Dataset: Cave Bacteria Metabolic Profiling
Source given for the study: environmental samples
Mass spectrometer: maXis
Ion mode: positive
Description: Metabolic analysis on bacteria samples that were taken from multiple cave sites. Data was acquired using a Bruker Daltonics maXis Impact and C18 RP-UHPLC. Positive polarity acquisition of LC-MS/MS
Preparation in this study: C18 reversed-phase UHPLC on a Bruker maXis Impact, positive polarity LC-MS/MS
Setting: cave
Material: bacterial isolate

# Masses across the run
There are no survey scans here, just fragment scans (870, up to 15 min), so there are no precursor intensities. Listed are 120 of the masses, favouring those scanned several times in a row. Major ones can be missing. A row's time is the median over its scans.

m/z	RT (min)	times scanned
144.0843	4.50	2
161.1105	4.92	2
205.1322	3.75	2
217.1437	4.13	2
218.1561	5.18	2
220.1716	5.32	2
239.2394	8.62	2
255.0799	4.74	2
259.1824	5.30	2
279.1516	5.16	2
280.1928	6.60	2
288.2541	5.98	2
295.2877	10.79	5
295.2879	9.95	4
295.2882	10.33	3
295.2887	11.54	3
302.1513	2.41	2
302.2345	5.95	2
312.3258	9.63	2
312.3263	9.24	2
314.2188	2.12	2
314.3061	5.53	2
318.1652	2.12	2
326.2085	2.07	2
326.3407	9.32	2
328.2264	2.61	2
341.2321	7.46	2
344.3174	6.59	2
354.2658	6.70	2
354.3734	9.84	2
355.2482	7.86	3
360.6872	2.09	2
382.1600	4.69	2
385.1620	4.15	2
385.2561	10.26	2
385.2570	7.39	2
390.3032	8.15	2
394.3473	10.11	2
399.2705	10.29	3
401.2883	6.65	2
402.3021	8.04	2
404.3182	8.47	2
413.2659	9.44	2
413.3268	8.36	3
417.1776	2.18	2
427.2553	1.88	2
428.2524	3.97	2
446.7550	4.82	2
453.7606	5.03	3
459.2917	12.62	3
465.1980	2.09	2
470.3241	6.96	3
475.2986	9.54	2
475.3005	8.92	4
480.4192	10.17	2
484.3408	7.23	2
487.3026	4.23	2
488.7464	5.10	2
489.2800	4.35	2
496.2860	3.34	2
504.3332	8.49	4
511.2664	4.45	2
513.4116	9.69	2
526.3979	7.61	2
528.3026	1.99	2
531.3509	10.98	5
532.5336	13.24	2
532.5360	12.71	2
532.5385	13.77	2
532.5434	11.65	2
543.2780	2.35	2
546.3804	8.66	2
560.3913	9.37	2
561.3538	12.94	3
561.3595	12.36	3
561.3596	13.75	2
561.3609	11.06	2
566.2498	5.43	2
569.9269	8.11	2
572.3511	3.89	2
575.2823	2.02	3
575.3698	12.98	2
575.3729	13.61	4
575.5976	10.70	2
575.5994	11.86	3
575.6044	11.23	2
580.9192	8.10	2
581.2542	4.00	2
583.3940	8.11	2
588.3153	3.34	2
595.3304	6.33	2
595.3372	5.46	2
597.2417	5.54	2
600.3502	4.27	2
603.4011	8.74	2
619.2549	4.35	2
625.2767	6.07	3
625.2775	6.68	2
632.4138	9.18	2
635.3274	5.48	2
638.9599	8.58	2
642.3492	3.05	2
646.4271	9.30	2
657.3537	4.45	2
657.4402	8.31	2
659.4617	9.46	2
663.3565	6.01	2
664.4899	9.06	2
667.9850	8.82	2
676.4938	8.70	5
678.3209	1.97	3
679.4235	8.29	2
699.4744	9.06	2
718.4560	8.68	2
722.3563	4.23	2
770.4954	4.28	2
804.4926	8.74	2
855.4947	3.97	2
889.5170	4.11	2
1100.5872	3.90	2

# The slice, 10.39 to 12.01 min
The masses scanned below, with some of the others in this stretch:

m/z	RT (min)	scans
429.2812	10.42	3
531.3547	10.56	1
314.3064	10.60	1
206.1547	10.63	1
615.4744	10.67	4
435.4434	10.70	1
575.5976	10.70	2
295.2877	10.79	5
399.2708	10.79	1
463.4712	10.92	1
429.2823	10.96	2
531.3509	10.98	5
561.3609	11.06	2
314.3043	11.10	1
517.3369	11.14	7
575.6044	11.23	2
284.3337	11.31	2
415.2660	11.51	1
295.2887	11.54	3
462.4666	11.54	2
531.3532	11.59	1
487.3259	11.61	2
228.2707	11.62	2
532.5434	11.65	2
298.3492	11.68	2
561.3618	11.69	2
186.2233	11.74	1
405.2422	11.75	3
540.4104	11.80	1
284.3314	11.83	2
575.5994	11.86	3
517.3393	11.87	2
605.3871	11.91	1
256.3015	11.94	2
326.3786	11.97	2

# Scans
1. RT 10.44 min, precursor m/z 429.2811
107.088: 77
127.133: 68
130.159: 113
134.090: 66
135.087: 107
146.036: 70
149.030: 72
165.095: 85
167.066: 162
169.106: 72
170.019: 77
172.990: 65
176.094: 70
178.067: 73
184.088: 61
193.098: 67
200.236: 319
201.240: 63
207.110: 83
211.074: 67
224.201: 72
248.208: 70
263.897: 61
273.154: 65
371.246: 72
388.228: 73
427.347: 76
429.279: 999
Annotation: Low-mass fragments fit 130.159 C8H20N+, 107.088 C8H11+.

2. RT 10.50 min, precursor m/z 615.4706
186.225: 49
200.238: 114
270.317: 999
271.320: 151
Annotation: Candidate ion formulas, none certain: C37H63N2O5+ 0.12.

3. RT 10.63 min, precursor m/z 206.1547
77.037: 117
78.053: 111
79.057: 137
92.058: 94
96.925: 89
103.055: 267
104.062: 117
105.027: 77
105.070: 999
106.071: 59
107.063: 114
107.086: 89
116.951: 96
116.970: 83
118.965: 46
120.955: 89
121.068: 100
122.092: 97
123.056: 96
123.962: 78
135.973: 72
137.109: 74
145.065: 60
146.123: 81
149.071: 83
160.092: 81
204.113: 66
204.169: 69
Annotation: Best ion formula, uncertain: C13H20NO+. Estimated probability 0.81.
Peak assignments: 77.037: C6H5+; 103.055: C8H7+; 105.070: C8H9+; 107.086: C8H11+ (loss of C5H9NO)

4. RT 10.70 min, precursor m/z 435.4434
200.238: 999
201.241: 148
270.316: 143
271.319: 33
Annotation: Candidate ion formulas, none certain: C27H55N4+ 0.10.

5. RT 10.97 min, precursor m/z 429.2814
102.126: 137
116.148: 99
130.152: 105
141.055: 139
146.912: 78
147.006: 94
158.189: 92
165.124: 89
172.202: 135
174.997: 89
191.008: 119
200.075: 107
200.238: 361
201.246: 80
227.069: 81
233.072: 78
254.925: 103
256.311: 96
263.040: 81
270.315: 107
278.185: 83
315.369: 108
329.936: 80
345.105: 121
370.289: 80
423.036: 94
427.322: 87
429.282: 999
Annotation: Low-mass fragments fit 158.189 C10H24N+, 102.126 C6H16N+.

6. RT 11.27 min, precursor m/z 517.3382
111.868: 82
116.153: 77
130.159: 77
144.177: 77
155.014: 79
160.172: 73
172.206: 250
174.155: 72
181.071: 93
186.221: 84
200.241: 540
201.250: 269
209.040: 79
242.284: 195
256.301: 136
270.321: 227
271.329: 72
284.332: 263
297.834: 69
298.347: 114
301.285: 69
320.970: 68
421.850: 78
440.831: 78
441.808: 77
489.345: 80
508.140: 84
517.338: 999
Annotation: Losses from the precursor: CO to 489.345. Low-mass fragments fit 172.206 C11H26N+, 160.172 C9H22NO+, 130.159 C8H20N+.

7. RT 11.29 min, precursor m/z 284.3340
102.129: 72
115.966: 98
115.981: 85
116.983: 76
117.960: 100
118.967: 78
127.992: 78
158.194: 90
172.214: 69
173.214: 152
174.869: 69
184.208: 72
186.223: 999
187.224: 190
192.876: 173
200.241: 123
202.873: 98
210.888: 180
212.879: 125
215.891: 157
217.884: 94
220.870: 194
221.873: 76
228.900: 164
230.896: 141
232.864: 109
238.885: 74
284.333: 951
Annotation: Low-mass fragments fit 102.129 C6H16N+.

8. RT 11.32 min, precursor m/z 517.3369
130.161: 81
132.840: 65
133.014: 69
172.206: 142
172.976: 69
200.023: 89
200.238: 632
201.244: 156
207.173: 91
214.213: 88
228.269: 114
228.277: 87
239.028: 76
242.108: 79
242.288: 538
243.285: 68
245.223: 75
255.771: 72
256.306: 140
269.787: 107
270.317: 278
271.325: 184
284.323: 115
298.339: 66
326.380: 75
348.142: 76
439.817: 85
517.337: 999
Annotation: Low-mass fragments fit 172.206 C11H26N+, 130.161 C8H20N+.

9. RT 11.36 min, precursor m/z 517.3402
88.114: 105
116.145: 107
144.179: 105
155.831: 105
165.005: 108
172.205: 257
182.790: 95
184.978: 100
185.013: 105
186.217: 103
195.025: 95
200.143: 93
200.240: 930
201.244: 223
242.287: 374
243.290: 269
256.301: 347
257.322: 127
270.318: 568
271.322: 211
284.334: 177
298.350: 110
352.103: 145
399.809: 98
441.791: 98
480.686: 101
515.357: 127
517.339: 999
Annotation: Low-mass fragments fit 172.205 C11H26N+, 116.145 C7H18N+, 88.114 C5H14N+.

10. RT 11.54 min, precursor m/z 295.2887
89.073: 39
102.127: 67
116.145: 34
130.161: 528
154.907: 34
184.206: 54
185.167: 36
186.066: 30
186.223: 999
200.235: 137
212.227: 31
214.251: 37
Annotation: Low-mass fragments fit 130.161 C8H20N+.

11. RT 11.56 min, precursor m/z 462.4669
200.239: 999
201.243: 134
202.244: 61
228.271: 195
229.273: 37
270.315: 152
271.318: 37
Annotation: Candidate ion formulas, none certain: C31H60NO+ 0.65. If C31H60NO+: fragments: 270.315 C18H40N+, 228.271 C15H34N+, 200.239 C13H30N+.

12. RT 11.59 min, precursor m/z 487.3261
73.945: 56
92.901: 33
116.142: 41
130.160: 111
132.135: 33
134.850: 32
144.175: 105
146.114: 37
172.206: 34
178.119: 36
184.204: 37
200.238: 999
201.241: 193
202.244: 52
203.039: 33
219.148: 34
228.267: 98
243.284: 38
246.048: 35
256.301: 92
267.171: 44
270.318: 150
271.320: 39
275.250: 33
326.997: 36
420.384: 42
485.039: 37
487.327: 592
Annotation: Low-mass fragments fit 144.175 C9H22N+, 130.160 C8H20N+.

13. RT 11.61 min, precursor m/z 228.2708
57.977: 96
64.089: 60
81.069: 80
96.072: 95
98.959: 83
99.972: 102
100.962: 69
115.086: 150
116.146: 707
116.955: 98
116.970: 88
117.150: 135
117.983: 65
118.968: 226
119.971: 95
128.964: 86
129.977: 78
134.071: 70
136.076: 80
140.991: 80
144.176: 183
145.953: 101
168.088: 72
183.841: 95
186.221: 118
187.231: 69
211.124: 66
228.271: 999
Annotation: Best ion formula, uncertain: C15H34N+. A better scan would help confirm this. Much of the strong signal is not assigned to this ion.

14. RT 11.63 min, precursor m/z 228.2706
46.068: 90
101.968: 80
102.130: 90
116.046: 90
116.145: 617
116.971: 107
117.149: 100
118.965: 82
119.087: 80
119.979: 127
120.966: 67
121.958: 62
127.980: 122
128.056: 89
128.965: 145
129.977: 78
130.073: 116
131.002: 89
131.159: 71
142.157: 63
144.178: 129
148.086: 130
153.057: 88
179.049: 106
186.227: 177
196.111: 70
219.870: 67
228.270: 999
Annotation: Best ion formula, uncertain: C15H34N+. A better scan would help confirm this.

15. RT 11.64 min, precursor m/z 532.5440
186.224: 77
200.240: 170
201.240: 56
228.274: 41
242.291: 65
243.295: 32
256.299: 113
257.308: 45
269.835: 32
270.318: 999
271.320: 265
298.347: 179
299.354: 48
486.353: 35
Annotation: Candidate ion formulas, none certain: C36H70NO+ 0.61. If C36H70NO+: fragments: 298.347 C20H44N+, 270.318 C18H40N+, 256.299 C17H38N+, 200.240 C13H30N+, 186.224 C12H28N+.

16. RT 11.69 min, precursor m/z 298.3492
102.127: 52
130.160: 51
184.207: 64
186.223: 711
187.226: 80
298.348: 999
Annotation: Low-mass fragments fit 130.160 C8H20N+, 102.127 C6H16N+. Candidate ion formulas, none certain: C20H44N+ 0.38.

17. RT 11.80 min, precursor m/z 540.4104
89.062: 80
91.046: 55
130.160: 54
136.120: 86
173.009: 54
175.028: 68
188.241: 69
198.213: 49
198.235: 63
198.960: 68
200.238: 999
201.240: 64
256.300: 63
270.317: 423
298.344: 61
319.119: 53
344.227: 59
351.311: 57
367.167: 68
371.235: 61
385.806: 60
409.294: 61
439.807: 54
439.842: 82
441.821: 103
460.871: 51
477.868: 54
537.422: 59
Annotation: Low-mass fragments fit 130.160 C8H20N+, 89.062 C4H9O2+.

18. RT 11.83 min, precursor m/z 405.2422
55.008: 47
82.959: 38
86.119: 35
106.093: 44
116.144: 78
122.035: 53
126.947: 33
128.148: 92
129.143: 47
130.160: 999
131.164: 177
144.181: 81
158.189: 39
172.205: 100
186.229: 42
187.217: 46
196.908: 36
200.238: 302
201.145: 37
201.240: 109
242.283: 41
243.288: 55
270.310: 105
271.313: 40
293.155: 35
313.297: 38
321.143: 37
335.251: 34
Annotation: Low-mass fragments fit 172.205 C11H26N+, 130.160 C8H20N+, 116.144 C7H18N+.

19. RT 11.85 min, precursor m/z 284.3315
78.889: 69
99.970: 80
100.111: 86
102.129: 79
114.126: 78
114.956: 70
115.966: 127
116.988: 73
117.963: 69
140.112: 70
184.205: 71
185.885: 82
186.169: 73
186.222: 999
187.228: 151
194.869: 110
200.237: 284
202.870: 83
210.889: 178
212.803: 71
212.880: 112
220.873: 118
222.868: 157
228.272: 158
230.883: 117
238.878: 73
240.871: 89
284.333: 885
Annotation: Best ion formula, uncertain: C19H42N+. Estimated probability 0.79. Class: Organonitrogen compounds.
Peak assignments: 100.111: C6H14N+; 102.129: C6H16N+; 184.205: C12H26N+; 186.222: C12H28N+ (loss of C7H14); 200.237: C13H30N+ (loss of C6H12); 284.333: precursor

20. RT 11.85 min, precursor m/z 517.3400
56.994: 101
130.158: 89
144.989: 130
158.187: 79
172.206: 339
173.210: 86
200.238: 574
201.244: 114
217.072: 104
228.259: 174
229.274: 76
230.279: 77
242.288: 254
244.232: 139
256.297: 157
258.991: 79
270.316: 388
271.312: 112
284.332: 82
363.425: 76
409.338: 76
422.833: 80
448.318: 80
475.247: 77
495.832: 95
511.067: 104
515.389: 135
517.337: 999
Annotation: Low-mass fragments fit 172.206 C11H26N+, 130.158 C8H20N+.

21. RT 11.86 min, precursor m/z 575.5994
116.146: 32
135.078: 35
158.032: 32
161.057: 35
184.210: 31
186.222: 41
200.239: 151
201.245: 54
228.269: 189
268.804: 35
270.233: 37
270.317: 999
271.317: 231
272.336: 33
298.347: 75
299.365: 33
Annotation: Candidate ion formulas, none certain: C37H75N4+ 0.13.

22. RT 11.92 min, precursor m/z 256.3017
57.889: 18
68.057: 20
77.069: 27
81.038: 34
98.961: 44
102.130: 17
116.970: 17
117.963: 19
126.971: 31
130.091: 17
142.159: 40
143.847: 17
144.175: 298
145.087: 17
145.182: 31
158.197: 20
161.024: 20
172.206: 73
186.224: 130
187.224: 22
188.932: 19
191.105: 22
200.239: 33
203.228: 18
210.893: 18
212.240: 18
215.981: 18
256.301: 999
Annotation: Best ion formula, uncertain: C17H38N+. Estimated probability 0.54.
Peak assignments: 142.159: C9H20N+; 144.175: C9H22N+; 172.206: C11H26N+ (loss of C6H12); 200.239: C13H30N+ (loss of C4H8); 256.301: precursor

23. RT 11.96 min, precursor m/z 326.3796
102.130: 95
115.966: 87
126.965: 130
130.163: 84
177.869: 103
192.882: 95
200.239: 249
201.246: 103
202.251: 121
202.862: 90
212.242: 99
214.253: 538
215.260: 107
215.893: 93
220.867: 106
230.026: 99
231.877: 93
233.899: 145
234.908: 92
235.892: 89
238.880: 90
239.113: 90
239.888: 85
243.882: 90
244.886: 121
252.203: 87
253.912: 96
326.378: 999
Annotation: Best ion formula, uncertain: C22H48N+. A better scan would help confirm this.

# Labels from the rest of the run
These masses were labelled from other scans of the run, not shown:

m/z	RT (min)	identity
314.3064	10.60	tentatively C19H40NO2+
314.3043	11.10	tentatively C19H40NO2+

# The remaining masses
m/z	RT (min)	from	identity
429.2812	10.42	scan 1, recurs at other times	unassigned (perhaps background, or a peak's tail)
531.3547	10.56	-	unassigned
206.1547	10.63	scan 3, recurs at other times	tentatively C13H20NO+ (perhaps background, or a peak's tail)
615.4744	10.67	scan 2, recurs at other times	unassigned (perhaps background, or a peak's tail)
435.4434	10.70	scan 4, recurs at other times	unassigned (perhaps background, or a peak's tail)
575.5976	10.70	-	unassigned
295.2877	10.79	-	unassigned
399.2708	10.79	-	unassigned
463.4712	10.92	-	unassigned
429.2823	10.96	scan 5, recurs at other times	unassigned (perhaps background, or a peak's tail)
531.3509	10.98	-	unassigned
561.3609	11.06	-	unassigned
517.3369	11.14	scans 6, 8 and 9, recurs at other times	unassigned (perhaps background, or a peak's tail)
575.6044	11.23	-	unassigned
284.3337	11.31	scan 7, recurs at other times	unassigned (perhaps background, or a peak's tail)
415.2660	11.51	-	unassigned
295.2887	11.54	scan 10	unassigned
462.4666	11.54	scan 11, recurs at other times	unassigned (perhaps background, or a peak's tail)
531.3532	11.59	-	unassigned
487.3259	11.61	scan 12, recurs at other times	unassigned (perhaps background, or a peak's tail)
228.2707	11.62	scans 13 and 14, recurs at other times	tentatively C15H34N+ (the spectrum may be mixed) (perhaps background, or a peak's tail)
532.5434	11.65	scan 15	unassigned
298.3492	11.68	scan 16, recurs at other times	unassigned (perhaps background, or a peak's tail)
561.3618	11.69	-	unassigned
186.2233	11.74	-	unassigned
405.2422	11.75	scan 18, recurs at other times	unassigned (perhaps background, or a peak's tail)
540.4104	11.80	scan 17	unassigned
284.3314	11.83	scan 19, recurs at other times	tentatively C19H42N+ (perhaps background, or a peak's tail)
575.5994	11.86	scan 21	unassigned
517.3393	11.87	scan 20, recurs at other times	unassigned (perhaps background, or a peak's tail)
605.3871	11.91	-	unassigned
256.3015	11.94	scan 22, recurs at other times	tentatively C17H38N+ (perhaps background, or a peak's tail)
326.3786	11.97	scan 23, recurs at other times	tentatively C22H48N+ (perhaps background, or a peak's tail)